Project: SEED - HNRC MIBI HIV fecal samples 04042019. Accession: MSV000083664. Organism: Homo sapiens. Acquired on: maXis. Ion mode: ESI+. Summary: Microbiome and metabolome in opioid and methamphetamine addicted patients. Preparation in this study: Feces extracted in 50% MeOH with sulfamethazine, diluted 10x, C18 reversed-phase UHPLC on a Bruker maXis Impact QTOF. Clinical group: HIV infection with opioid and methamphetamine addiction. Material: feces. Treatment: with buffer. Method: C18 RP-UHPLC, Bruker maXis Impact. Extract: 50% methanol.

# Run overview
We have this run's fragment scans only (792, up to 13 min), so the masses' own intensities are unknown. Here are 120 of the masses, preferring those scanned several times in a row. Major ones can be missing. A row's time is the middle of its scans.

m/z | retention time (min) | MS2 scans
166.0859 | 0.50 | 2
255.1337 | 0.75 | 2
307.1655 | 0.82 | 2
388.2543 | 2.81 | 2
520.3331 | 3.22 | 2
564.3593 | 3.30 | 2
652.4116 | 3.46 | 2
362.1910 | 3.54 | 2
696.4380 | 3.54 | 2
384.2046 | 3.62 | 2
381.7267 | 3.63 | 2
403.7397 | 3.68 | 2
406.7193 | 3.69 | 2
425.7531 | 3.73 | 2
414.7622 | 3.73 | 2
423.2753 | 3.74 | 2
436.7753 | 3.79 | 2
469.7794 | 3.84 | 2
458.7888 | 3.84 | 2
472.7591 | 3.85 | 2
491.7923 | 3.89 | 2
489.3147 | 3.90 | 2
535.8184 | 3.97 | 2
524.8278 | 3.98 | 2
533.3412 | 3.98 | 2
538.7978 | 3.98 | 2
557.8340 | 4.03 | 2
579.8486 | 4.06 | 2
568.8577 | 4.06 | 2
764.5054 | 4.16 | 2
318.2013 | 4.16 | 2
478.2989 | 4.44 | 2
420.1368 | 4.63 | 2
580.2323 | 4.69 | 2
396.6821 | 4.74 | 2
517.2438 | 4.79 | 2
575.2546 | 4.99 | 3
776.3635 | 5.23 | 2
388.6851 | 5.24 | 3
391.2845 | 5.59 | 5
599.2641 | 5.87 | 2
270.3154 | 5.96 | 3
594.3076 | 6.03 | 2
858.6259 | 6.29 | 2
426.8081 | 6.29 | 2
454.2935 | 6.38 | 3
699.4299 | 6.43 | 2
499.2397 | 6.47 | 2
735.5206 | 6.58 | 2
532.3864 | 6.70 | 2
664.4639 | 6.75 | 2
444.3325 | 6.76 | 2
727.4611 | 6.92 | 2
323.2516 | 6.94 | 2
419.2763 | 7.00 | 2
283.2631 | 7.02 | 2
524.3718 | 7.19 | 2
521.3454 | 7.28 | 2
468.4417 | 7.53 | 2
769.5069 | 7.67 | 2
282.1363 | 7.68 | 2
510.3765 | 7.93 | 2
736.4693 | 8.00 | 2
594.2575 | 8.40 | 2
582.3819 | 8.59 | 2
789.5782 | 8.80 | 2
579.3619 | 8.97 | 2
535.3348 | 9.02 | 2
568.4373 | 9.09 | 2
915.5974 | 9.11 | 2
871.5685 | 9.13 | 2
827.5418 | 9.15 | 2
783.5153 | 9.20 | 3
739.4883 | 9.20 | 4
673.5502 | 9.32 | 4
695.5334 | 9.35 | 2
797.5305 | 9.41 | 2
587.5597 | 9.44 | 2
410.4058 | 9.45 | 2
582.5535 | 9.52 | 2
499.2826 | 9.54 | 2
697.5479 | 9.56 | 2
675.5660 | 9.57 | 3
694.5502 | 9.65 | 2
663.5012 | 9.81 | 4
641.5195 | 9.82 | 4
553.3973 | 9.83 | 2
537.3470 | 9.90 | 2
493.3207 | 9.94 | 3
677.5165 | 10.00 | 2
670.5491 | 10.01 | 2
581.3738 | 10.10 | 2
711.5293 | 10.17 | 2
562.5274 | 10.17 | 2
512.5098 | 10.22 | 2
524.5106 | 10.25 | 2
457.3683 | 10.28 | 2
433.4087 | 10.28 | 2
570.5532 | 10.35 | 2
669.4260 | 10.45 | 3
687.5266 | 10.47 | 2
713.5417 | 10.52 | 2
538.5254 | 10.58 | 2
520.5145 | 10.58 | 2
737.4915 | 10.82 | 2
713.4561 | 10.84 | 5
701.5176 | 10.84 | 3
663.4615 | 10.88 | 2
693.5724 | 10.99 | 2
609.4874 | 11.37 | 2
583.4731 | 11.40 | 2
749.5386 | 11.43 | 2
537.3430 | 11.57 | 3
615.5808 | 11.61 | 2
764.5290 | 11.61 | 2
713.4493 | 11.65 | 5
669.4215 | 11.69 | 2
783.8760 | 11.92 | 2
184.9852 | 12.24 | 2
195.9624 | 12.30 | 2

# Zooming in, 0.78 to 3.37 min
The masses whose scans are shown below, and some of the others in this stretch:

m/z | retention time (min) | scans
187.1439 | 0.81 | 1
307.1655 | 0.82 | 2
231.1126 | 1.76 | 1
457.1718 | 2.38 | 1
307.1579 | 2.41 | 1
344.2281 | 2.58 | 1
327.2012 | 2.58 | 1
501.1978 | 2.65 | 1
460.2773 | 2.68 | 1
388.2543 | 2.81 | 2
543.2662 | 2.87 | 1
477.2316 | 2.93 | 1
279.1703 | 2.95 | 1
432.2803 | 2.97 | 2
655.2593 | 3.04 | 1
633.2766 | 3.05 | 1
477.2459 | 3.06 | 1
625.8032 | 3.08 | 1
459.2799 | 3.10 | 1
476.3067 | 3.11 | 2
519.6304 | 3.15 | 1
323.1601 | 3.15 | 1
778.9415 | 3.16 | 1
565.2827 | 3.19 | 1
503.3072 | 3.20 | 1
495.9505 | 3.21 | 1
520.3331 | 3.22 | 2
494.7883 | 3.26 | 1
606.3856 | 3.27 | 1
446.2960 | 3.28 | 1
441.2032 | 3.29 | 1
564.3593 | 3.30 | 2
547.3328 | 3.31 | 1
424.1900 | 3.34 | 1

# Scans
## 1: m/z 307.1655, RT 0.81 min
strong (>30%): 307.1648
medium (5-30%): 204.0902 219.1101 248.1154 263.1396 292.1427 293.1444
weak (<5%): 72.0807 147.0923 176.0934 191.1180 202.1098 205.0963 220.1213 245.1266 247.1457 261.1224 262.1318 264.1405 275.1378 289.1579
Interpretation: Best ion formula, uncertain: C16H23N2O4+. This spectrum alone may not be enough to confirm it.

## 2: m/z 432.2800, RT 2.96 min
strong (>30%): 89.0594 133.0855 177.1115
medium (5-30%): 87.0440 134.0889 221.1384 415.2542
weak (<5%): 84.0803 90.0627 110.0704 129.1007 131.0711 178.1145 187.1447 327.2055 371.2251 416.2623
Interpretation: [M+NH4]+ of C18H38O10, probably Nonaethylene glycol, OCCOCCOCCOCCOCCOCCOCCOCCOCCO. Class: Organooxygen compounds.
Annotated peaks: 87.0440 = C4H7O2+ | 89.0594 = C4H9O2+ (piece *CCOCCO) | 133.0855 = C6H13O3+ (piece *CCOCCOCCO) | 177.1115 = C8H17O4+ (piece *CCOCCOCCOCCO) | 221.1384 = C10H21O5+ (piece *CCOCCOCCOCCOCCO) | 371.2251 = C16H35O9+ (piece *OCCOCCOCCOCCOCCOCCOCCOCCO) | 415.2542 = C18H39O10+ loss of NH3
Ranked candidates for C18H38O10 [M+NH4]+: Nonaethylene glycol, OCCOCCOCCOCCOCCOCCOCCOCCOCCO: 0.87 | something else: 0.13

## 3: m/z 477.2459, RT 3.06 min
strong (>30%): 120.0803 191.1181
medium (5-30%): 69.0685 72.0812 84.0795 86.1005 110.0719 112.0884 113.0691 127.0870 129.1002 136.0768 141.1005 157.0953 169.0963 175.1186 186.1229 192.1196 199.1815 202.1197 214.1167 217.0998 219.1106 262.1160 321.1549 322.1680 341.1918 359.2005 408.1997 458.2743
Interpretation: By mass alone: 127.0870 C6H11N2O+, 120.0803 C8H10N+, 72.0812 C4H10N+.

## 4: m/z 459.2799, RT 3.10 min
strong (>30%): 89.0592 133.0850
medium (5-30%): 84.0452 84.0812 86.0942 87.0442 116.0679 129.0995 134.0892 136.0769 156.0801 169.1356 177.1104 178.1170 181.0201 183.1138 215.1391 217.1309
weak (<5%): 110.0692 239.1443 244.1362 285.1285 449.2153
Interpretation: By mass alone: 156.0801 C11H10N+, 89.0592 C4H9O2+, 87.0442 C4H7O2+, 84.0812 C5H10N+.

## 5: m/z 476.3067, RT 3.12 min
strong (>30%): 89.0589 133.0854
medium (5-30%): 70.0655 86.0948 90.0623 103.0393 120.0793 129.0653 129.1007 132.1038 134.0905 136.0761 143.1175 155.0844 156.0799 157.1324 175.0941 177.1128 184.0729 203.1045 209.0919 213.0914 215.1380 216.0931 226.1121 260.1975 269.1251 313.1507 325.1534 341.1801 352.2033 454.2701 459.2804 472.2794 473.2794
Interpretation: [M+NH4]+ of C20H42O11, probably decaethylene glycol, OCCOCCOCCOCCOCCOCCOCCOCCOCCOCCO. Class: Organooxygen compounds.
Annotated peaks: 89.0589 = C4H9O2+ (piece *CCOCCO) | 103.0393 = C4H7O3+ | 133.0854 = C6H13O3+ (piece *CCOCCOCCO) | 155.0844 = C12H11+ | 156.0799 = C11H10N+ | 459.2804 = C20H43O11+ loss of NH3
Ranked candidates for C20H42O11 [M+NH4]+: decaethylene glycol, OCCOCCOCCOCCOCCOCCOCCOCCOCCOCCO: 0.85 | something else: 0.15

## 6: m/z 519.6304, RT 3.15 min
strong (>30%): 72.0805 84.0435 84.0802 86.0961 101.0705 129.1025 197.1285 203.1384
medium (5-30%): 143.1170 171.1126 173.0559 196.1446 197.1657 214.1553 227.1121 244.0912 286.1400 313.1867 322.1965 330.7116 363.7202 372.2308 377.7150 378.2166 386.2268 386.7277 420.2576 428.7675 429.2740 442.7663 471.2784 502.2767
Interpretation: By mass alone: 129.1025 C6H13N2O+, 101.0705 C4H9N2O+, 86.0961 C5H12N+, 84.0802 C5H10N+, 84.0435 C4H6NO+, 72.0805 C4H10N+.

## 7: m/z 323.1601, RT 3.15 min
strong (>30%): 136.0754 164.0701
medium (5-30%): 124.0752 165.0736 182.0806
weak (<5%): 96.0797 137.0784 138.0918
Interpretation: Best ion formula, uncertain: C16H23N2O5+.
Annotated peaks: 124.0752 = C7H10NO+ | 136.0754 = C8H10NO+ | 164.0701 = C9H10NO2+ | 182.0806 = C9H12NO3+

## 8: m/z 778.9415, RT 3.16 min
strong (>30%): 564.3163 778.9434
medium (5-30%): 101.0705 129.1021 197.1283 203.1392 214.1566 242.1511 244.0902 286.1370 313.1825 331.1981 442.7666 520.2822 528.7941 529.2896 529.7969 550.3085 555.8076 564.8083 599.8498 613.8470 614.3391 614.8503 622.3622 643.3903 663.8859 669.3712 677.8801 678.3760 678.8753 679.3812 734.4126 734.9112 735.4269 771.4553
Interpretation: By mass alone: 129.1021 C6H13N2O+, 101.0705 C4H9N2O+.

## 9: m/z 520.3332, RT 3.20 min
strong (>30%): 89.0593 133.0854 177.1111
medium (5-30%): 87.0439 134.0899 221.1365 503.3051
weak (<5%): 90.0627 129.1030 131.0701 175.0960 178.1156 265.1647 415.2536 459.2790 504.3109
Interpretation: C22H46O12, seen as [M+NH4]+. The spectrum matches undecaethylene glycol, OCCOCCOCCOCCOCCOCCOCCOCCOCCOCCOCCO (MSI level 2). (Organic oxygen compounds / Organooxygen compounds).
Annotated peaks: 87.0439 = C4H7O2+ | 89.0593 = C4H9O2+ (piece *CCOCCO) | 131.0701 = C6H11O3+ | 133.0854 = C6H13O3+ (piece *CCOCCOCCO) | 175.0960 = C8H15O4+ | 177.1111 = C8H17O4+ (piece *CCOCCOCCOCCO) | 221.1365 = C10H21O5+ (piece *CCOCCOCCOCCOCCO) | 503.3051 = C22H47O12+ loss of NH3

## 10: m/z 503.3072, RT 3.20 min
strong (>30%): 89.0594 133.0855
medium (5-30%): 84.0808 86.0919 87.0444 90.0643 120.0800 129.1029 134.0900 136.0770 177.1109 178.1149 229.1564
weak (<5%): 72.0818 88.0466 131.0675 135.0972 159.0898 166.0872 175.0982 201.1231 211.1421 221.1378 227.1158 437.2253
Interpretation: Comes out with scan 9, and together they fit one molecule, C22H46O12, as [M+NH4]+ there and [M+H]+ here. Going by this scan only: By mass alone: 133.0855 C6H13O3+, 120.0800 C8H10N+, 89.0594 C4H9O2+, 87.0444 C4H7O2+, 84.0808 C5H10N+. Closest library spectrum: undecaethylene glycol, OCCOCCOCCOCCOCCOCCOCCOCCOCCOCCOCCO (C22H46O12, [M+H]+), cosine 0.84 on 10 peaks; too weak to name it.

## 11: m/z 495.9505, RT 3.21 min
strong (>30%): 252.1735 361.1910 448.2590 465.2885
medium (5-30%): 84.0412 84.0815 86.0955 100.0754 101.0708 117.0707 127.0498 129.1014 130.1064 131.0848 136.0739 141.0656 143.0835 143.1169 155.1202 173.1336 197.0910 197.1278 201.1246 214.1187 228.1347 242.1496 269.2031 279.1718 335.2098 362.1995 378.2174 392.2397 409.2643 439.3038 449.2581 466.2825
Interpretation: By mass alone: 141.0656 C6H9N2O2+, 131.0848 C10H11+, 127.0498 C5H7N2O2+, 101.0708 C4H9N2O+, 100.0754 C5H10NO+, 86.0955 C5H12N+.

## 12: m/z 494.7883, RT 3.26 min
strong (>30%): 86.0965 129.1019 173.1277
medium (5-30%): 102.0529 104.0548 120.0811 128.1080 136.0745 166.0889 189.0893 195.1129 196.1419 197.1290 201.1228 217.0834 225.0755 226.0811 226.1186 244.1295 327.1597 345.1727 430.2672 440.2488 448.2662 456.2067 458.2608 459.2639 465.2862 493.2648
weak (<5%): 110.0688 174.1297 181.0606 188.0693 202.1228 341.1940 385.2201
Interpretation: By mass alone: 129.1019 C6H13N2O+, 120.0811 C8H10N+, 86.0965 C5H12N+.

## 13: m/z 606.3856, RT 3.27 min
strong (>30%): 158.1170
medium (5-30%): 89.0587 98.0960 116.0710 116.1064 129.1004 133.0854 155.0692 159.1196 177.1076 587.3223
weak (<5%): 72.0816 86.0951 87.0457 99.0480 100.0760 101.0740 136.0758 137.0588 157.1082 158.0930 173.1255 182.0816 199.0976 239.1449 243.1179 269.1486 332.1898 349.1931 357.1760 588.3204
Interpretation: By mass alone: 158.1170 C8H16NO2+, 116.0710 C5H10NO2+, 98.0960 C6H12N+, 89.0587 C4H9O2+.

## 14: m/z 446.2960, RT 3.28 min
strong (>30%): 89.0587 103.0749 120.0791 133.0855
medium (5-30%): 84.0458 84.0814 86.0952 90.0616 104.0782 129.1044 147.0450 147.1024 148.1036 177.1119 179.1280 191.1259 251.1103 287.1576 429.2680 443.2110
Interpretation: By mass alone: 133.0855 C6H13O3+, 103.0749 C5H11O2+, 89.0587 C4H9O2+.

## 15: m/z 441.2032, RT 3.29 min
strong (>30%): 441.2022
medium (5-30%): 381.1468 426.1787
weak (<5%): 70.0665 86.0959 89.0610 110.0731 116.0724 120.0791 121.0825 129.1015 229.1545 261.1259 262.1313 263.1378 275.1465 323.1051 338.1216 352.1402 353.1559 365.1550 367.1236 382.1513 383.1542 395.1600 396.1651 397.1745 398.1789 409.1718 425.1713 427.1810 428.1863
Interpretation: Neutral losses: C2H6O to 395.1600. By mass alone: 86.0959 C5H12N+. Formula candidates: C24H29N2O6+ 0.24.

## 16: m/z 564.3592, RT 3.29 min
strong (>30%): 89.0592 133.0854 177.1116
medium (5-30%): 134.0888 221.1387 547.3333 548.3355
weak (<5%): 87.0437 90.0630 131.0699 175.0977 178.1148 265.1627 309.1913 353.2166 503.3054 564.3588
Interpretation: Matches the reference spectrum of dodecaethylene glycol. Formula C24H50O13, ion [M+NH4]+, structure OCCOCCOCCOCCOCCOCCOCCOCCOCCOCCOCCOCCO. Class: Organic oxygen compounds / Organooxygen compounds.
Annotated peaks: 87.0437 = C4H7O2+ | 89.0592 = C4H9O2+ (piece *CCOCCO) | 131.0699 = C6H11O3+ | 133.0854 = C6H13O3+ (piece *CCOCCOCCO) | 177.1116 = C8H17O4+ (piece *CCOCCOCCOCCO) | 221.1387 = C10H21O5+ (piece *CCOCCOCCOCCOCCO) | 265.1627 = C12H25O6+ (piece *CCOCCOCCOCCOCCOCCO) | 309.1913 = C14H29O7+ (piece *CCOCCOCCOCCOCCOCCOCCO) | 503.3054 = C22H47O12+ (piece *OCCOCCOCCOCCOCCOCCOCCOCCOCCOCCOCCO) | 547.3333 = C24H51O13+ loss of NH3 | 564.3588 = C24H54NO13+ (precursor)

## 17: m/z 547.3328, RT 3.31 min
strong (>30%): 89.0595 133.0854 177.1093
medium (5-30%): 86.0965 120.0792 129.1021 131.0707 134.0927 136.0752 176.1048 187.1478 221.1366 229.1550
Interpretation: Elutes with scan 16, and the two masses fit one molecule, C24H50O13, as [M+NH4]+ there and [M+H]+ here. Going by this scan only: By mass alone: 136.0752 C8H10NO+, 133.0854 C6H13O3+, 129.1021 C6H13N2O+, 89.0595 C4H9O2+, 86.0965 C5H12N+.

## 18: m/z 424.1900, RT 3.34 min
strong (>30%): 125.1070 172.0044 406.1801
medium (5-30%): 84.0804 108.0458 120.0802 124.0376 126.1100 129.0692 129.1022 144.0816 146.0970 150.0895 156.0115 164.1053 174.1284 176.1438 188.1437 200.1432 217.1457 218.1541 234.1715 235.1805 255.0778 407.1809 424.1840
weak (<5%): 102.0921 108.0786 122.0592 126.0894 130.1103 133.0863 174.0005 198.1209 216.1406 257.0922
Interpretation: C20H30N3O5S+; most likely C20H29N3O5S as [M+H]+. No structure assigned. Class: Benzene and substituted derivatives.
Annotated peaks: 84.0804 = C5H10N+ | 120.0802 = C8H10N+ | 122.0592 = C7H8NO+ | 125.1070 = C7H13N2+ | 129.0692 = C10H9+ | 129.1022 = C6H13N2O+ | 156.0115 = C6H6NO2S+ | 200.1432 = C14H18N+ | 217.1457 = C14H19NO+• | 218.1541 = C14H20NO+ | 234.1715 = C14H22N2O+• | 235.1805 = C14H23N2O+ | 255.0778 = C11H15N2O3S+ | 406.1801 = C20H28N3O4S+ loss of H2O | 424.1840 = C20H30N3O5S+ (precursor)

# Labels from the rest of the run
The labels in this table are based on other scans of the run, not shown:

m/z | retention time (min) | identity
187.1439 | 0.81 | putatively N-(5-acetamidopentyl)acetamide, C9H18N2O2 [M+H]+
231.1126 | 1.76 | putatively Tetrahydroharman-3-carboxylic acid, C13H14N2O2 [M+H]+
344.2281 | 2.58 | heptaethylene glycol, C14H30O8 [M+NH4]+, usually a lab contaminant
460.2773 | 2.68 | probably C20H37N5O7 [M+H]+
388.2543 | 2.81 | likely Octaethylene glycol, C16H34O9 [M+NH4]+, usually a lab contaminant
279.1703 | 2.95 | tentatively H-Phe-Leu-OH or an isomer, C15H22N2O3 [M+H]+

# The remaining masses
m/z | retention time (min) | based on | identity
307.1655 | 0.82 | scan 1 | tentatively C16H23N2O4+
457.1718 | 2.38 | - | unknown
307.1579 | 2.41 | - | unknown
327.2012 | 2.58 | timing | probably [M+H]+ of the molecule that gives 344.2281 (heptaethylene glycol), usually a lab contaminant
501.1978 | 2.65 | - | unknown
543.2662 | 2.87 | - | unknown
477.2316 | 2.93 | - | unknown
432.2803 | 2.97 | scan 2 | likely Nonaethylene glycol, C18H38O10 [M+NH4]+, usually a lab contaminant
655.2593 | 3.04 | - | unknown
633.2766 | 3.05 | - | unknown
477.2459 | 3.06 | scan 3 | unknown
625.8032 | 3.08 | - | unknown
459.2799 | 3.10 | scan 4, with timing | probably [M+H]+ of the molecule that gives 476.3067 (likely decaethylene glycol), usually a lab contaminant
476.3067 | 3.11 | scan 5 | likely decaethylene glycol, C20H42O11 [M+NH4]+, usually a lab contaminant
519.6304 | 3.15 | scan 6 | unknown
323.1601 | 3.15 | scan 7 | tentatively C16H23N2O5+
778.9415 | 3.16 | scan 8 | unknown
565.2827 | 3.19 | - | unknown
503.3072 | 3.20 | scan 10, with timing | probably [M+H]+ of the molecule that gives 520.3331 (putatively undecaethylene glycol), usually a lab contaminant
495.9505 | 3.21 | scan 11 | unknown
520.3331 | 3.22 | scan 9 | putatively undecaethylene glycol, C22H46O12 [M+NH4]+, usually a lab contaminant
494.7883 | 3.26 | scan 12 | unknown
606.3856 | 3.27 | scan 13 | unknown
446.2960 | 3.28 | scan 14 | unknown
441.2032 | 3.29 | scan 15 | unknown
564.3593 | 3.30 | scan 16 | putatively dodecaethylene glycol, C24H50O13 [M+NH4]+, usually a lab contaminant
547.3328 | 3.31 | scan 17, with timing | probably [M+H]+ of the molecule that gives 564.3593 (putatively dodecaethylene glycol), usually a lab contaminant
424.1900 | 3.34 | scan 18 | probably C20H29N3O5S [M+H]+

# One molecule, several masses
- At 2.58 min, 2 masses probably come from one molecule, heptaethylene glycol (C14H30O8), usually a lab contaminant: 344.2281 [M+NH4]+ and 327.2012 [M+H]+.
- At 3.11 min, 2 masses probably come from one molecule, likely decaethylene glycol (C20H42O11), usually a lab contaminant: 476.3067 [M+NH4]+ and 459.2799 [M+H]+.
- At 3.22 min, 2 masses probably come from one molecule, putatively undecaethylene glycol (C22H46O12), usually a lab contaminant: 520.3331 [M+NH4]+ and 503.3072 [M+H]+.
- At 3.30 min, 2 masses probably come from one molecule, putatively dodecaethylene glycol (C24H50O13), usually a lab contaminant: 564.3593 [M+NH4]+ and 547.3328 [M+H]+.